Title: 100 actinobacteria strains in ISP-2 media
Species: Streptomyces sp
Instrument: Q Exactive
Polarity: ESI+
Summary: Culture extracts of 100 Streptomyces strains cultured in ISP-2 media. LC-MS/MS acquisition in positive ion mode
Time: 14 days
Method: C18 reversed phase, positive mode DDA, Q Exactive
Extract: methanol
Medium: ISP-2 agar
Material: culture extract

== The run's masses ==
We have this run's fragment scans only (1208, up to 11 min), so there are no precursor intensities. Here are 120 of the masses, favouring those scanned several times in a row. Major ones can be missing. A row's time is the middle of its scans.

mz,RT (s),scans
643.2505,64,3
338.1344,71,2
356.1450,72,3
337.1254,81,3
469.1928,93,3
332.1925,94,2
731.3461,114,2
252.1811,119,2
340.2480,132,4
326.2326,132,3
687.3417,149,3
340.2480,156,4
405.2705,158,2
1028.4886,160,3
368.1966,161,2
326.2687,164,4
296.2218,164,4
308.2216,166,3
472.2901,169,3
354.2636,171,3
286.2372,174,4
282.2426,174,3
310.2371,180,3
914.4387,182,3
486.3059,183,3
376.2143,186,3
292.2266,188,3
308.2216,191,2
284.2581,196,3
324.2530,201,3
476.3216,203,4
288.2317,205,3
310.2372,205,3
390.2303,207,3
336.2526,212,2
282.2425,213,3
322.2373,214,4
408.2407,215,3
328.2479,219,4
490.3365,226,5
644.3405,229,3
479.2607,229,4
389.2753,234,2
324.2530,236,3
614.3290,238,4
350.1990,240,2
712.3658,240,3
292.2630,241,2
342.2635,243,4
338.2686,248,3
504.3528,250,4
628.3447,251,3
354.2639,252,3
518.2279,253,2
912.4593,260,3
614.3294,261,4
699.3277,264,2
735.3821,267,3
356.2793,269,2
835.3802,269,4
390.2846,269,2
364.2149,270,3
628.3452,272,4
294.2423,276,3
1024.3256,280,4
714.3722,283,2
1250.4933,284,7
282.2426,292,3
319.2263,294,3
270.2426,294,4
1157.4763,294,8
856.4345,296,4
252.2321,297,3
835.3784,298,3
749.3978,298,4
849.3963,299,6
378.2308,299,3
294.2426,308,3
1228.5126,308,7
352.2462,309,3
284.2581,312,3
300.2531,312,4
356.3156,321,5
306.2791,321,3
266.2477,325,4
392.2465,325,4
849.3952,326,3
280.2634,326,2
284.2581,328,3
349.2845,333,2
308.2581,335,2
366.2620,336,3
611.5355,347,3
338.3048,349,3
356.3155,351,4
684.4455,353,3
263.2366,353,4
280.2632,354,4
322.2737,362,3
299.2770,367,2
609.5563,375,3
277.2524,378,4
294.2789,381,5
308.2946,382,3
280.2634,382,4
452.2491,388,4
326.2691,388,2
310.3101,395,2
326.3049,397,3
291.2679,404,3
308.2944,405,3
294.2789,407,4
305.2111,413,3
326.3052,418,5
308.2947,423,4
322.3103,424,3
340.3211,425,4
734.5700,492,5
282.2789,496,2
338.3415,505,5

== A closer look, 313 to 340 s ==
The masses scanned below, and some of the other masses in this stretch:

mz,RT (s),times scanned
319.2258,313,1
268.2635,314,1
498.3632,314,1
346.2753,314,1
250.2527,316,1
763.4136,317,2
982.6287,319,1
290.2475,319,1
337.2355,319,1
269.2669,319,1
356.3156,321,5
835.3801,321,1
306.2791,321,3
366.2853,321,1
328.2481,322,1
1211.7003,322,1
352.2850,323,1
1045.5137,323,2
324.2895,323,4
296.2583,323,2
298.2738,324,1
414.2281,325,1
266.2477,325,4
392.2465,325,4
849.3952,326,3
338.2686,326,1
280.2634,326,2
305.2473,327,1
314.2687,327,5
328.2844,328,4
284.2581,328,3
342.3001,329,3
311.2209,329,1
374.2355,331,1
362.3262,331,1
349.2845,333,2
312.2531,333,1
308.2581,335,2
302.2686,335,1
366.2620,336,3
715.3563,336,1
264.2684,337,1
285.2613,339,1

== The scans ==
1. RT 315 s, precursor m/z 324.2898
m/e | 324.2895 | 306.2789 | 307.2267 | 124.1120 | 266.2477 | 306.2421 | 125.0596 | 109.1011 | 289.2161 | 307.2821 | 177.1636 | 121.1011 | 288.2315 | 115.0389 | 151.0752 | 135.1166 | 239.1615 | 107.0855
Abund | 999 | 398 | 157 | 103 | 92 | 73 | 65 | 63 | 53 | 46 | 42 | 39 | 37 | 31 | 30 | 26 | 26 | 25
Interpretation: Composition C20H38NO2+; not identified further.
Annotated peaks:
  324.2895 = C20H38NO2+ precursor
  306.2789 = C20H36NO+ loss of H2O
  266.2477 = C17H32NO+ loss of C3H6O
  177.1636 = C13H21+
  151.0752 = C9H11O2+
  135.1166 = C10H15+
  125.0596 = C7H9O2+
  124.1120 = C8H14N+
  121.1011 = C9H13+
  109.1011 = C8H13+
  107.0855 = C8H11+

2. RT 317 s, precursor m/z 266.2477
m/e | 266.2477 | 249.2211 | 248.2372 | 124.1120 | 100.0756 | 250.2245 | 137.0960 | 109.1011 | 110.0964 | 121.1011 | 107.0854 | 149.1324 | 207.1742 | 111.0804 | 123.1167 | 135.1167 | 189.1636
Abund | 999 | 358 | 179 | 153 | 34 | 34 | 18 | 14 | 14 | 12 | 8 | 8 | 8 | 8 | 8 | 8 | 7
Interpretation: Composition C17H32NO+; not identified further.
Annotated peaks:
  266.2477 = C17H32NO+ precursor
  249.2211 = C17H29O+ loss of NH3
  248.2372 = C17H30N+ loss of H2O
  137.0960 = C9H13O+
  124.1120 = C8H14N+
  100.0756 = C5H10NO+

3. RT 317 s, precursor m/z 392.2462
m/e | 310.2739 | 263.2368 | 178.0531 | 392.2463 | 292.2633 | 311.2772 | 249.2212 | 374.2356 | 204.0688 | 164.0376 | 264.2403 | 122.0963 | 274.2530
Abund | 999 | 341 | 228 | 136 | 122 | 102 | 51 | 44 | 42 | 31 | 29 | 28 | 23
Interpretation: C19H38NO5S+ fits the precursor's mass; [M+H]+ of C19H37NO5S. Structure not assigned.
Annotated peaks:
  392.2463 = C19H38NO5S+ precursor
  374.2356 = C19H36NO4S+ loss of H2O
  310.2739 = C19H36NO2+ loss of H2O3S
  292.2633 = C19H34NO+
  263.2368 = C18H31O+
  249.2212 = C17H29O+
  204.0688 = C8H14NO3S+
  178.0531 = C6H12NO3S+

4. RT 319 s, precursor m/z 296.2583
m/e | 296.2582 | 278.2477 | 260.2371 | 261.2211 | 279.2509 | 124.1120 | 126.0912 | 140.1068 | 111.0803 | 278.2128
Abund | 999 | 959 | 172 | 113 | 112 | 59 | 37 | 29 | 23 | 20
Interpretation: Composition C18H34NO2+; not identified further.
Annotated peaks:
  296.2582 = C18H34NO2+ precursor
  278.2477 = C18H32NO+ loss of H2O
  261.2211 = C18H29O+ loss of H2O + NH3
  260.2371 = C18H30N+ loss of 2 H2O
  124.1120 = C8H14N+

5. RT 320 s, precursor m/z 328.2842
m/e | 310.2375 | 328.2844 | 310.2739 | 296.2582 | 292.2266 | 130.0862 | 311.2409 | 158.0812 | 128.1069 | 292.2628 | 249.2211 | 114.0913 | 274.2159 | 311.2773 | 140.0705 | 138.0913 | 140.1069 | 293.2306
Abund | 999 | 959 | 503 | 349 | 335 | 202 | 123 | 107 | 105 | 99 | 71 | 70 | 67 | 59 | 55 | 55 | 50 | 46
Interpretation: Likely formula C19H37NO3 ([M+H]+, ion C19H38NO3+).

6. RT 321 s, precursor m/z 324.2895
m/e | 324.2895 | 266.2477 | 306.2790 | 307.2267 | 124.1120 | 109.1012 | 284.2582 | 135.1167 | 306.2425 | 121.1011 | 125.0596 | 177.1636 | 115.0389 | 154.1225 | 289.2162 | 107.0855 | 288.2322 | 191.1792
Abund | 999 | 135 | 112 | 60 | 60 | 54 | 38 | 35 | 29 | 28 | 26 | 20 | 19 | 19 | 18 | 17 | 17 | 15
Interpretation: Composition C20H38NO2+; not identified further.
Annotated peaks:
  324.2895 = C20H38NO2+ precursor
  306.2790 = C20H36NO+ loss of H2O
  284.2582 = C17H34NO2+ loss of C3H4
  266.2477 = C17H32NO+ loss of C3H6O
  191.1792 = C14H23+
  177.1636 = C13H21+
  154.1225 = C9H16NO+
  135.1167 = C10H15+
  125.0596 = C7H9O2+
  124.1120 = C8H14N+
  121.1011 = C9H13+
  109.1012 = C8H13+
  107.0855 = C8H11+

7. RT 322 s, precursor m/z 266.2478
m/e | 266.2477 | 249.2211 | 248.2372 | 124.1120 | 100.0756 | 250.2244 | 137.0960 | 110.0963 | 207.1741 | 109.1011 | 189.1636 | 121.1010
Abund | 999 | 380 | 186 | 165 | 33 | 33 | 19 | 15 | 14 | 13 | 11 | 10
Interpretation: Composition C17H32NO+; not identified further.
Annotated peaks:
  266.2477 = C17H32NO+ precursor
  249.2211 = C17H29O+ loss of NH3
  248.2372 = C17H30N+ loss of H2O
  137.0960 = C9H13O+
  124.1120 = C8H14N+
  110.0963 = C7H12N+
  100.0756 = C5H10NO+

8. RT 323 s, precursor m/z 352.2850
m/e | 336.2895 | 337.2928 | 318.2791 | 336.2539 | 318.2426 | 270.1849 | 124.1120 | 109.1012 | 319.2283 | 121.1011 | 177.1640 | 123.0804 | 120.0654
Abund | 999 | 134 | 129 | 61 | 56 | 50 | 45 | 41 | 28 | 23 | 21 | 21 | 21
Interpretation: Tentative composition C21H38NO3+.

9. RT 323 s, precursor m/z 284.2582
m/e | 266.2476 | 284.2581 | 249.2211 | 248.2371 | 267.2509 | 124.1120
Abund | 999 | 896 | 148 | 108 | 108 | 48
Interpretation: Composition C17H34NO2+; not identified further.
Annotated peaks:
  284.2581 = C17H34NO2+ precursor
  266.2476 = C17H32NO+ loss of H2O
  249.2211 = C17H29O+ loss of H2O + NH3
  248.2371 = C17H30N+ loss of 2 H2O
  124.1120 = C8H14N+

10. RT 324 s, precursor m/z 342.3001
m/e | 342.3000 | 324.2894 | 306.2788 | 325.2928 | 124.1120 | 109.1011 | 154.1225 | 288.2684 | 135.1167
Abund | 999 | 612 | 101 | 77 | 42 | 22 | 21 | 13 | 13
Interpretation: Likely formula C20H39NO3 ([M+H]+, ion C20H40NO3+).
Annotated peaks:
  342.3000 = C20H40NO3+ precursor
  324.2894 = C20H38NO2+ loss of H2O
  306.2788 = C20H36NO+ loss of 2 H2O
  124.1120 = C8H14N+

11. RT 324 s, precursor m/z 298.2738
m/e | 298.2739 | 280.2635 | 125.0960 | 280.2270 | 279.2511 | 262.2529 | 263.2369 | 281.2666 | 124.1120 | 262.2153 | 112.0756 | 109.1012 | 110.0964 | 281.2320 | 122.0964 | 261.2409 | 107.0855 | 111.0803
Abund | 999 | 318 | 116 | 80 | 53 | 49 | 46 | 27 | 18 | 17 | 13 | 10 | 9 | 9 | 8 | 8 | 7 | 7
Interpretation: Composition C18H36NO2+; not identified further.
Annotated peaks:
  298.2739 = C18H36NO2+ precursor
  280.2635 = C18H34NO+ loss of H2O
  263.2369 = C18H31O+ loss of H2O + NH3
  262.2529 = C18H32N+ loss of 2 H2O
  125.0960 = C8H13O+
  124.1120 = C8H14N+
Structure candidates for C18H35NO2 [M+H]+, most likely first:
  Cassine, CC(=O)CCCCCCCCCCC1CCC(O)C(C)N1 0.17
  something else 0.83

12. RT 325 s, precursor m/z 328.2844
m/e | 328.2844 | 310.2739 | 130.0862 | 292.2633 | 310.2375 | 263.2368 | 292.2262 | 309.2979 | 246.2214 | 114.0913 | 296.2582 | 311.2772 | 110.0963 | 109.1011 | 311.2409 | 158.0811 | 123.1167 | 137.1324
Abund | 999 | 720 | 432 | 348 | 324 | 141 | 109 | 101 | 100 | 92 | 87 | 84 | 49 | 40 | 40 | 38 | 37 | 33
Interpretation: Likely formula C19H37NO3 ([M+H]+, ion C19H38NO3+).
Annotated peaks:
  328.2844 = C19H38NO3+ precursor
  310.2739 = C19H36NO2+ loss of H2O
  296.2582 = C18H34NO2+ loss of CH4O
  292.2633 = C19H34NO+ loss of 2 H2O
  263.2368 = C18H31O+
  246.2214 = C17H28N+
  158.0811 = C7H12NO3+
  137.1324 = C10H17+
  130.0862 = C6H12NO2+
  123.1167 = C9H15+
  114.0913 = C6H12NO+
  110.0963 = C7H12N+
  109.1011 = C8H13+

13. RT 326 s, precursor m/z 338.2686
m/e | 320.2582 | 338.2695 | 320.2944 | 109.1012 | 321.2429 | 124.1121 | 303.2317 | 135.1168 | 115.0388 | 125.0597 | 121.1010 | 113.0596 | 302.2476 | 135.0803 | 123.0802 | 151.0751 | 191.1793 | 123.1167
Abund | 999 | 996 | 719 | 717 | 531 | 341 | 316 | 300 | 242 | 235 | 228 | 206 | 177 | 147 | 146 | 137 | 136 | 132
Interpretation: Composition C20H36NO3+; not identified further.
Annotated peaks:
  338.2695 = C20H36NO3+ precursor
  321.2429 = C20H33O3+ loss of NH3
  320.2582 = C20H34NO2+ loss of H2O
  303.2317 = C20H31O2+ loss of H2O + NH3
  302.2476 = C20H32NO+ loss of 2 H2O
  191.1793 = C14H23+
  151.0751 = C9H11O2+
  135.1168 = C10H15+
  135.0803 = C9H11O+
  125.0597 = C7H9O2+
  123.1167 = C9H15+
  123.0802 = C8H11O+
  121.1010 = C9H13+
  115.0388 = C5H7O3+
  113.0596 = C6H9O2+
  109.1012 = C8H13+

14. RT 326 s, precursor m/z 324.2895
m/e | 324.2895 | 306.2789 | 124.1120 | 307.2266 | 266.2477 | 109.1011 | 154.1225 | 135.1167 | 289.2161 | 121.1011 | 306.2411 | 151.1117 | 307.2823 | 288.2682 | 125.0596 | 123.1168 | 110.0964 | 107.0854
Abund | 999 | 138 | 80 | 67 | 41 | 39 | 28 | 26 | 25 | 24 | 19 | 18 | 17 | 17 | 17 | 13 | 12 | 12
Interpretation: Composition C20H38NO2+; not identified further.
Annotated peaks:
  324.2895 = C20H38NO2+ precursor
  306.2789 = C20H36NO+ loss of H2O
  288.2682 = C20H34N+ loss of 2 H2O
  266.2477 = C17H32NO+ loss of C3H6O
  154.1225 = C9H16NO+
  151.1117 = C10H15O+
  135.1167 = C10H15+
  125.0596 = C7H9O2+
  124.1120 = C8H14N+
  123.1168 = C9H15+
  121.1011 = C9H13+
  110.0964 = C7H12N+
  109.1011 = C8H13+
  107.0854 = C8H11+

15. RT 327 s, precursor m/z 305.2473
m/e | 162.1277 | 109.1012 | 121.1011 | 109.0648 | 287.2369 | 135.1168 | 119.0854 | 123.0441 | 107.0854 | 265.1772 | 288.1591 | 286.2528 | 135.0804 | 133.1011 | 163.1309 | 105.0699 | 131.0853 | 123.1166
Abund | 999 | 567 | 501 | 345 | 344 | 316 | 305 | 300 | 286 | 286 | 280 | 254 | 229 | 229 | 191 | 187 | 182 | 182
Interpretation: Composition C20H33O2+; not identified further.
Annotated peaks:
  287.2369 = C20H31O+ loss of H2O
  135.1168 = C10H15+
  135.0804 = C9H11O+
  133.1011 = C10H13+
  131.0853 = C10H11+
  123.1166 = C9H15+
  123.0441 = C7H7O2+
  121.1011 = C9H13+
  119.0854 = C9H11+
  109.1012 = C8H13+
  109.0648 = C7H9O+
  107.0854 = C8H11+
  105.0699 = C8H9+

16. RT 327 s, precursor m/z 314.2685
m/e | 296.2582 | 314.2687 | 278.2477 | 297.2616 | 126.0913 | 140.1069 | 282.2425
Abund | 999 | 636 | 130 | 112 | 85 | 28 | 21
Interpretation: Likely formula C18H35NO3 ([M+H]+, ion C18H36NO3+).
Annotated peaks:
  314.2687 = C18H36NO3+ precursor
  296.2582 = C18H34NO2+ loss of H2O
  278.2477 = C18H32NO+ loss of 2 H2O
  126.0913 = C7H12NO+

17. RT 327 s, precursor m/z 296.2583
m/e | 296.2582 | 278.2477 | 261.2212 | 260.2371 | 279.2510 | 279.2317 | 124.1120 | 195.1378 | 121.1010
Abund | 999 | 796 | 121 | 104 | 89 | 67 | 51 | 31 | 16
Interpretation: Composition C18H34NO2+; not identified further.
Annotated peaks:
  296.2582 = C18H34NO2+ precursor
  279.2317 = C18H31O2+ loss of NH3
  278.2477 = C18H32NO+ loss of H2O
  261.2212 = C18H29O+ loss of H2O + NH3
  260.2371 = C18H30N+ loss of 2 H2O
  124.1120 = C8H14N+

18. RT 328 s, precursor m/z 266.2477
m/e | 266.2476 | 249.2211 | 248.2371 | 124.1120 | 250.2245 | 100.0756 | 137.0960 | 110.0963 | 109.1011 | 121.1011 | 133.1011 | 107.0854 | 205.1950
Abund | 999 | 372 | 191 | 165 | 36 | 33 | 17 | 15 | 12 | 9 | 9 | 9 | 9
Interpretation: Composition C17H32NO+; not identified further.
Annotated peaks:
  266.2476 = C17H32NO+ precursor
  249.2211 = C17H29O+ loss of NH3
  248.2371 = C17H30N+ loss of H2O
  137.0960 = C9H13O+
  124.1120 = C8H14N+
  110.0963 = C7H12N+
  100.0756 = C5H10NO+

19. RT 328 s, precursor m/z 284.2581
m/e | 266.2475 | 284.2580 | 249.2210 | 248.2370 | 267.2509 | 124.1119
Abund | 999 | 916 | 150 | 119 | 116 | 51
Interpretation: Composition C17H34NO2+; not identified further.
Annotated peaks:
  284.2580 = C17H34NO2+ precursor
  266.2475 = C17H32NO+ loss of H2O
  249.2210 = C17H29O+ loss of H2O + NH3
  248.2370 = C17H30N+ loss of 2 H2O
  124.1119 = C8H14N+

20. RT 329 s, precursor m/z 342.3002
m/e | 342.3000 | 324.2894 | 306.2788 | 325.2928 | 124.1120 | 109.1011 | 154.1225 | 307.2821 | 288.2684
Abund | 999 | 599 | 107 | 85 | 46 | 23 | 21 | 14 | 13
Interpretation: Likely formula C20H39NO3 ([M+H]+, ion C20H40NO3+).
Annotated peaks:
  342.3000 = C20H40NO3+ precursor
  324.2894 = C20H38NO2+ loss of H2O
  306.2788 = C20H36NO+ loss of 2 H2O
  124.1120 = C8H14N+

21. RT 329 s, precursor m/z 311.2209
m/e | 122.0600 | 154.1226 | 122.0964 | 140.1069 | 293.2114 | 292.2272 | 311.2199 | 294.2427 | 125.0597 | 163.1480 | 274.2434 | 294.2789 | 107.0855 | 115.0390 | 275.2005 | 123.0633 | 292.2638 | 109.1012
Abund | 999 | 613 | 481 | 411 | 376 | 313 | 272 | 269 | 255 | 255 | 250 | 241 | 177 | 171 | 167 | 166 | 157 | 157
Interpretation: Mass differences fit H2O to 293.2114, 2 H2O to 275.2005. Small ions: 163.1480 C12H19+, 122.0964 C8H12N+, 115.0390 C5H7O3+, 109.1012 C8H13+, 107.0855 C8H11+. No confident formula. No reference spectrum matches.

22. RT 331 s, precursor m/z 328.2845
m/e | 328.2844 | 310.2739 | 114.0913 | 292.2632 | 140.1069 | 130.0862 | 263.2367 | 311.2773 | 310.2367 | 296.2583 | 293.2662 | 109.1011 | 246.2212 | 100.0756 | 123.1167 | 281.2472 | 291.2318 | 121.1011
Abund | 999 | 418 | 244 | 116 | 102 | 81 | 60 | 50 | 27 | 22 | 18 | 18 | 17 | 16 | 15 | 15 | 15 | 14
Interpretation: Likely formula C19H37NO3 ([M+H]+, ion C19H38NO3+).
Annotated peaks:
  328.2844 = C19H38NO3+ precursor
  310.2739 = C19H36NO2+ loss of H2O
  296.2583 = C18H34NO2+ loss of CH4O
  292.2632 = C19H34NO+ loss of 2 H2O
  263.2367 = C18H31O+
  246.2212 = C17H28N+
  140.1069 = C8H14NO+
  130.0862 = C6H12NO2+
  114.0913 = C6H12NO+
  109.1011 = C8H13+

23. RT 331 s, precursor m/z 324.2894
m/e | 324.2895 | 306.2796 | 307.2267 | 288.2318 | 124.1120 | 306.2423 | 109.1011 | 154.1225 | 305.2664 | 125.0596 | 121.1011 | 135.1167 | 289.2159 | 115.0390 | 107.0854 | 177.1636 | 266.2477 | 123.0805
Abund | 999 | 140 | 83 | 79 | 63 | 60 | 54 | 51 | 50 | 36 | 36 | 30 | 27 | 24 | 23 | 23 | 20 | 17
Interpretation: Composition C20H38NO2+; not identified further.
Annotated peaks:
  324.2895 = C20H38NO2+ precursor
  306.2796 = C20H36NO+ loss of H2O
  266.2477 = C17H32NO+ loss of C3H6O
  177.1636 = C13H21+
  154.1225 = C9H16NO+
  135.1167 = C10H15+
  125.0596 = C7H9O2+
  124.1120 = C8H14N+
  123.0805 = C8H11O+
  121.1011 = C9H13+
  109.1011 = C8H13+
  107.0854 = C8H11+

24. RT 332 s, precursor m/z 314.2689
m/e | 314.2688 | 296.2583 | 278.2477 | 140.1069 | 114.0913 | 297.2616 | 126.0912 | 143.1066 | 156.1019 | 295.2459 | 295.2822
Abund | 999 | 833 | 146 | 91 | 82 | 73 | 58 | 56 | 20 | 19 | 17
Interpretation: Likely formula C18H35NO3 ([M+H]+, ion C18H36NO3+).
Annotated peaks:
  314.2688 = C18H36NO3+ precursor
  296.2583 = C18H34NO2+ loss of H2O
  278.2477 = C18H32NO+ loss of 2 H2O
  143.1066 = C8H15O2+
  140.1069 = C8H14NO+
  126.0912 = C7H12NO+
  114.0913 = C6H12NO+

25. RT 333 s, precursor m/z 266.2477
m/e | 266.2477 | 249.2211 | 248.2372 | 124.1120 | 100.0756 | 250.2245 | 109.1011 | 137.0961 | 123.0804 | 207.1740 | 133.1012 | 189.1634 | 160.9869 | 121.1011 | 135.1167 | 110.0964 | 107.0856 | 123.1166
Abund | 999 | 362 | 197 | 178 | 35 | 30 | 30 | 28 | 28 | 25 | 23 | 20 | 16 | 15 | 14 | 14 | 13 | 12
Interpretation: Composition C17H32NO+; not identified further.
Annotated peaks:
  266.2477 = C17H32NO+ precursor
  249.2211 = C17H29O+ loss of NH3
  248.2372 = C17H30N+ loss of H2O
  207.1740 = C14H23O+ loss of C3H9N
  189.1634 = C14H21+
  137.0961 = C9H13O+
  133.1012 = C10H13+
  124.1120 = C8H14N+
  123.0804 = C8H11O+
  121.1011 = C9H13+
  109.1011 = C8H13+
  100.0756 = C5H10NO+

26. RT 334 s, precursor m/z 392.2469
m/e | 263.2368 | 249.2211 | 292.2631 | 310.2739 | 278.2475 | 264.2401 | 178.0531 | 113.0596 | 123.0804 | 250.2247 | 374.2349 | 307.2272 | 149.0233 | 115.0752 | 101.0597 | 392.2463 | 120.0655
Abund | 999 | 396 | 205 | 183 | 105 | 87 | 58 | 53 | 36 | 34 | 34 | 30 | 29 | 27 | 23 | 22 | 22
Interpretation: Level 4: C19H37NO5S | [M+H]+.
Annotated peaks:
  392.2463 = C19H38NO5S+ precursor
  310.2739 = C19H36NO2+ loss of H2O3S
  292.2631 = C19H34NO+
  278.2475 = C18H32NO+
  263.2368 = C18H31O+
  249.2211 = C17H29O+
  178.0531 = C6H12NO3S+
  113.0596 = C6H9O2+

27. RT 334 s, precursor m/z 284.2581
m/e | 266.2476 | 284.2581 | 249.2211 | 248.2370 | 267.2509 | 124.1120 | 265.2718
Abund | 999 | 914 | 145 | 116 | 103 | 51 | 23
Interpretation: Likely formula C17H33NO2 ([M+H]+, ion C17H34NO2+).
Annotated peaks:
  284.2581 = C17H34NO2+ precursor
  266.2476 = C17H32NO+ loss of H2O
  249.2211 = C17H29O+ loss of H2O + NH3
  248.2370 = C17H30N+ loss of 2 H2O
  124.1120 = C8H14N+

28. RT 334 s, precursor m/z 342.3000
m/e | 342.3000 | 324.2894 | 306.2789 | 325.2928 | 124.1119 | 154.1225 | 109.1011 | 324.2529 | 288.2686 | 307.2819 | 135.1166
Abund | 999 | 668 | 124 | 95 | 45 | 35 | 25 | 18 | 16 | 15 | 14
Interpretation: Likely formula C20H39NO3 ([M+H]+, ion C20H40NO3+).
Annotated peaks:
  342.3000 = C20H40NO3+ precursor
  324.2894 = C20H38NO2+ loss of H2O
  306.2789 = C20H36NO+ loss of 2 H2O
  154.1225 = C9H16NO+
  124.1119 = C8H14N+

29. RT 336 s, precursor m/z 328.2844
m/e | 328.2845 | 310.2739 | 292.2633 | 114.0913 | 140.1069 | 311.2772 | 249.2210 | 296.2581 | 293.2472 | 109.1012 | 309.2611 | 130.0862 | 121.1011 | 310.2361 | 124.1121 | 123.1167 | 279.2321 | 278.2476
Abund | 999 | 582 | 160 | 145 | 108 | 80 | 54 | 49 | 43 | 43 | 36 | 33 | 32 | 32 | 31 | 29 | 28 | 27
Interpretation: Likely formula C19H37NO3 ([M+H]+, ion C19H38NO3+).
Annotated peaks:
  328.2845 = C19H38NO3+ precursor
  310.2739 = C19H36NO2+ loss of H2O
  296.2581 = C18H34NO2+ loss of CH4O
  293.2472 = C19H33O2+ loss of H2O + NH3
  292.2633 = C19H34NO+ loss of 2 H2O
  279.2321 = C18H31O2+
  278.2476 = C18H32NO+
  249.2210 = C17H29O+
  140.1069 = C8H14NO+
  130.0862 = C6H12NO2+
  124.1121 = C8H14N+
  123.1167 = C9H15+
  121.1011 = C9H13+
  114.0913 = C6H12NO+
  109.1012 = C8H13+

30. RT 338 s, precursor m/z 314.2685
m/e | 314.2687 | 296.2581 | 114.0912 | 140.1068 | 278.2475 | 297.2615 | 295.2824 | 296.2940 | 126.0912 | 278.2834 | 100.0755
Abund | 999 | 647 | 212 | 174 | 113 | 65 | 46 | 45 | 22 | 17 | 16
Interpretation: Likely formula C18H35NO3 ([M+H]+, ion C18H36NO3+).
Annotated peaks:
  314.2687 = C18H36NO3+ precursor
  296.2581 = C18H34NO2+ loss of H2O
  278.2475 = C18H32NO+ loss of 2 H2O
  140.1068 = C8H14NO+
  114.0912 = C6H12NO+

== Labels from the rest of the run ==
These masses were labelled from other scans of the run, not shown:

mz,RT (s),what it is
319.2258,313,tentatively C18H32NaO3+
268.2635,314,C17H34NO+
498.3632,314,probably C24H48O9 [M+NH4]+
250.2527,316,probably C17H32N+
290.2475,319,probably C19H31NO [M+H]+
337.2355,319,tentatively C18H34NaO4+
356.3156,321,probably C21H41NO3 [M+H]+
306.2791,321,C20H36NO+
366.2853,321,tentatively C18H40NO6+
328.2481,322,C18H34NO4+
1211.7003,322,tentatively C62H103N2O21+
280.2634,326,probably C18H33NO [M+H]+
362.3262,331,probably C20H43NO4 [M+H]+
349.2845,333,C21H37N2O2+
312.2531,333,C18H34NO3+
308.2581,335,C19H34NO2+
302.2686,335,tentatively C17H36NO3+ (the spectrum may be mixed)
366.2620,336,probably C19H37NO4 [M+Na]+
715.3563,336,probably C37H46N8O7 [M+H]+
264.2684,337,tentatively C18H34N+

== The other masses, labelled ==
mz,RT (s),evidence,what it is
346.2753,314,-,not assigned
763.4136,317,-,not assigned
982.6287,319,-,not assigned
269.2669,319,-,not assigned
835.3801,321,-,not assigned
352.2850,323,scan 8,tentatively C21H38NO3+
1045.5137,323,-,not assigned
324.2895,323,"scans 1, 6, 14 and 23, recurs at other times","C20H38NO2+ (perhaps background, or a peak's tail)"
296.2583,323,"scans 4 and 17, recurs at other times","C18H34NO2+ (perhaps background, or a peak's tail)"
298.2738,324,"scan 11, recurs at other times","C18H36NO2+ (perhaps background, or a peak's tail)"
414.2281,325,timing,probably [M+Na]+ of the molecule that gives 392.2465 (C19H37NO5S)
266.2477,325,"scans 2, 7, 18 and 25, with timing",probably [M+H-H2O]+ of the molecule that gives 284.2581 (C17H33NO2)
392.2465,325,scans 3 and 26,probably C19H37NO5S [M+H]+
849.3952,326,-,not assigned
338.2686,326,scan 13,C20H36NO3+
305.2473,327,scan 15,C20H33O2+
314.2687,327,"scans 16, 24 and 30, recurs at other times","probably C18H35NO3 [M+H]+ (perhaps background, or a peak's tail)"
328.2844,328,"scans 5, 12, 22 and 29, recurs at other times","probably C19H37NO3 [M+H]+ (perhaps background, or a peak's tail)"
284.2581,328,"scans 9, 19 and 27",probably C17H33NO2 [M+H]+
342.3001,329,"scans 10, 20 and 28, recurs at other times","probably C20H39NO3 [M+H]+ (perhaps background, or a peak's tail)"
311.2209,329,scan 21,not assigned
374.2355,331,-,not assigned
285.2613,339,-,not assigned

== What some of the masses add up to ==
- At 325 s, 2 masses probably come from one molecule, C19H37NO5S: 392.2465 [M+H]+ and 414.2281 [M+Na]+.
- At 328 s, 2 masses probably come from one molecule, C17H33NO2: 284.2581 [M+H]+ and 266.2477 [M+H-H2O]+.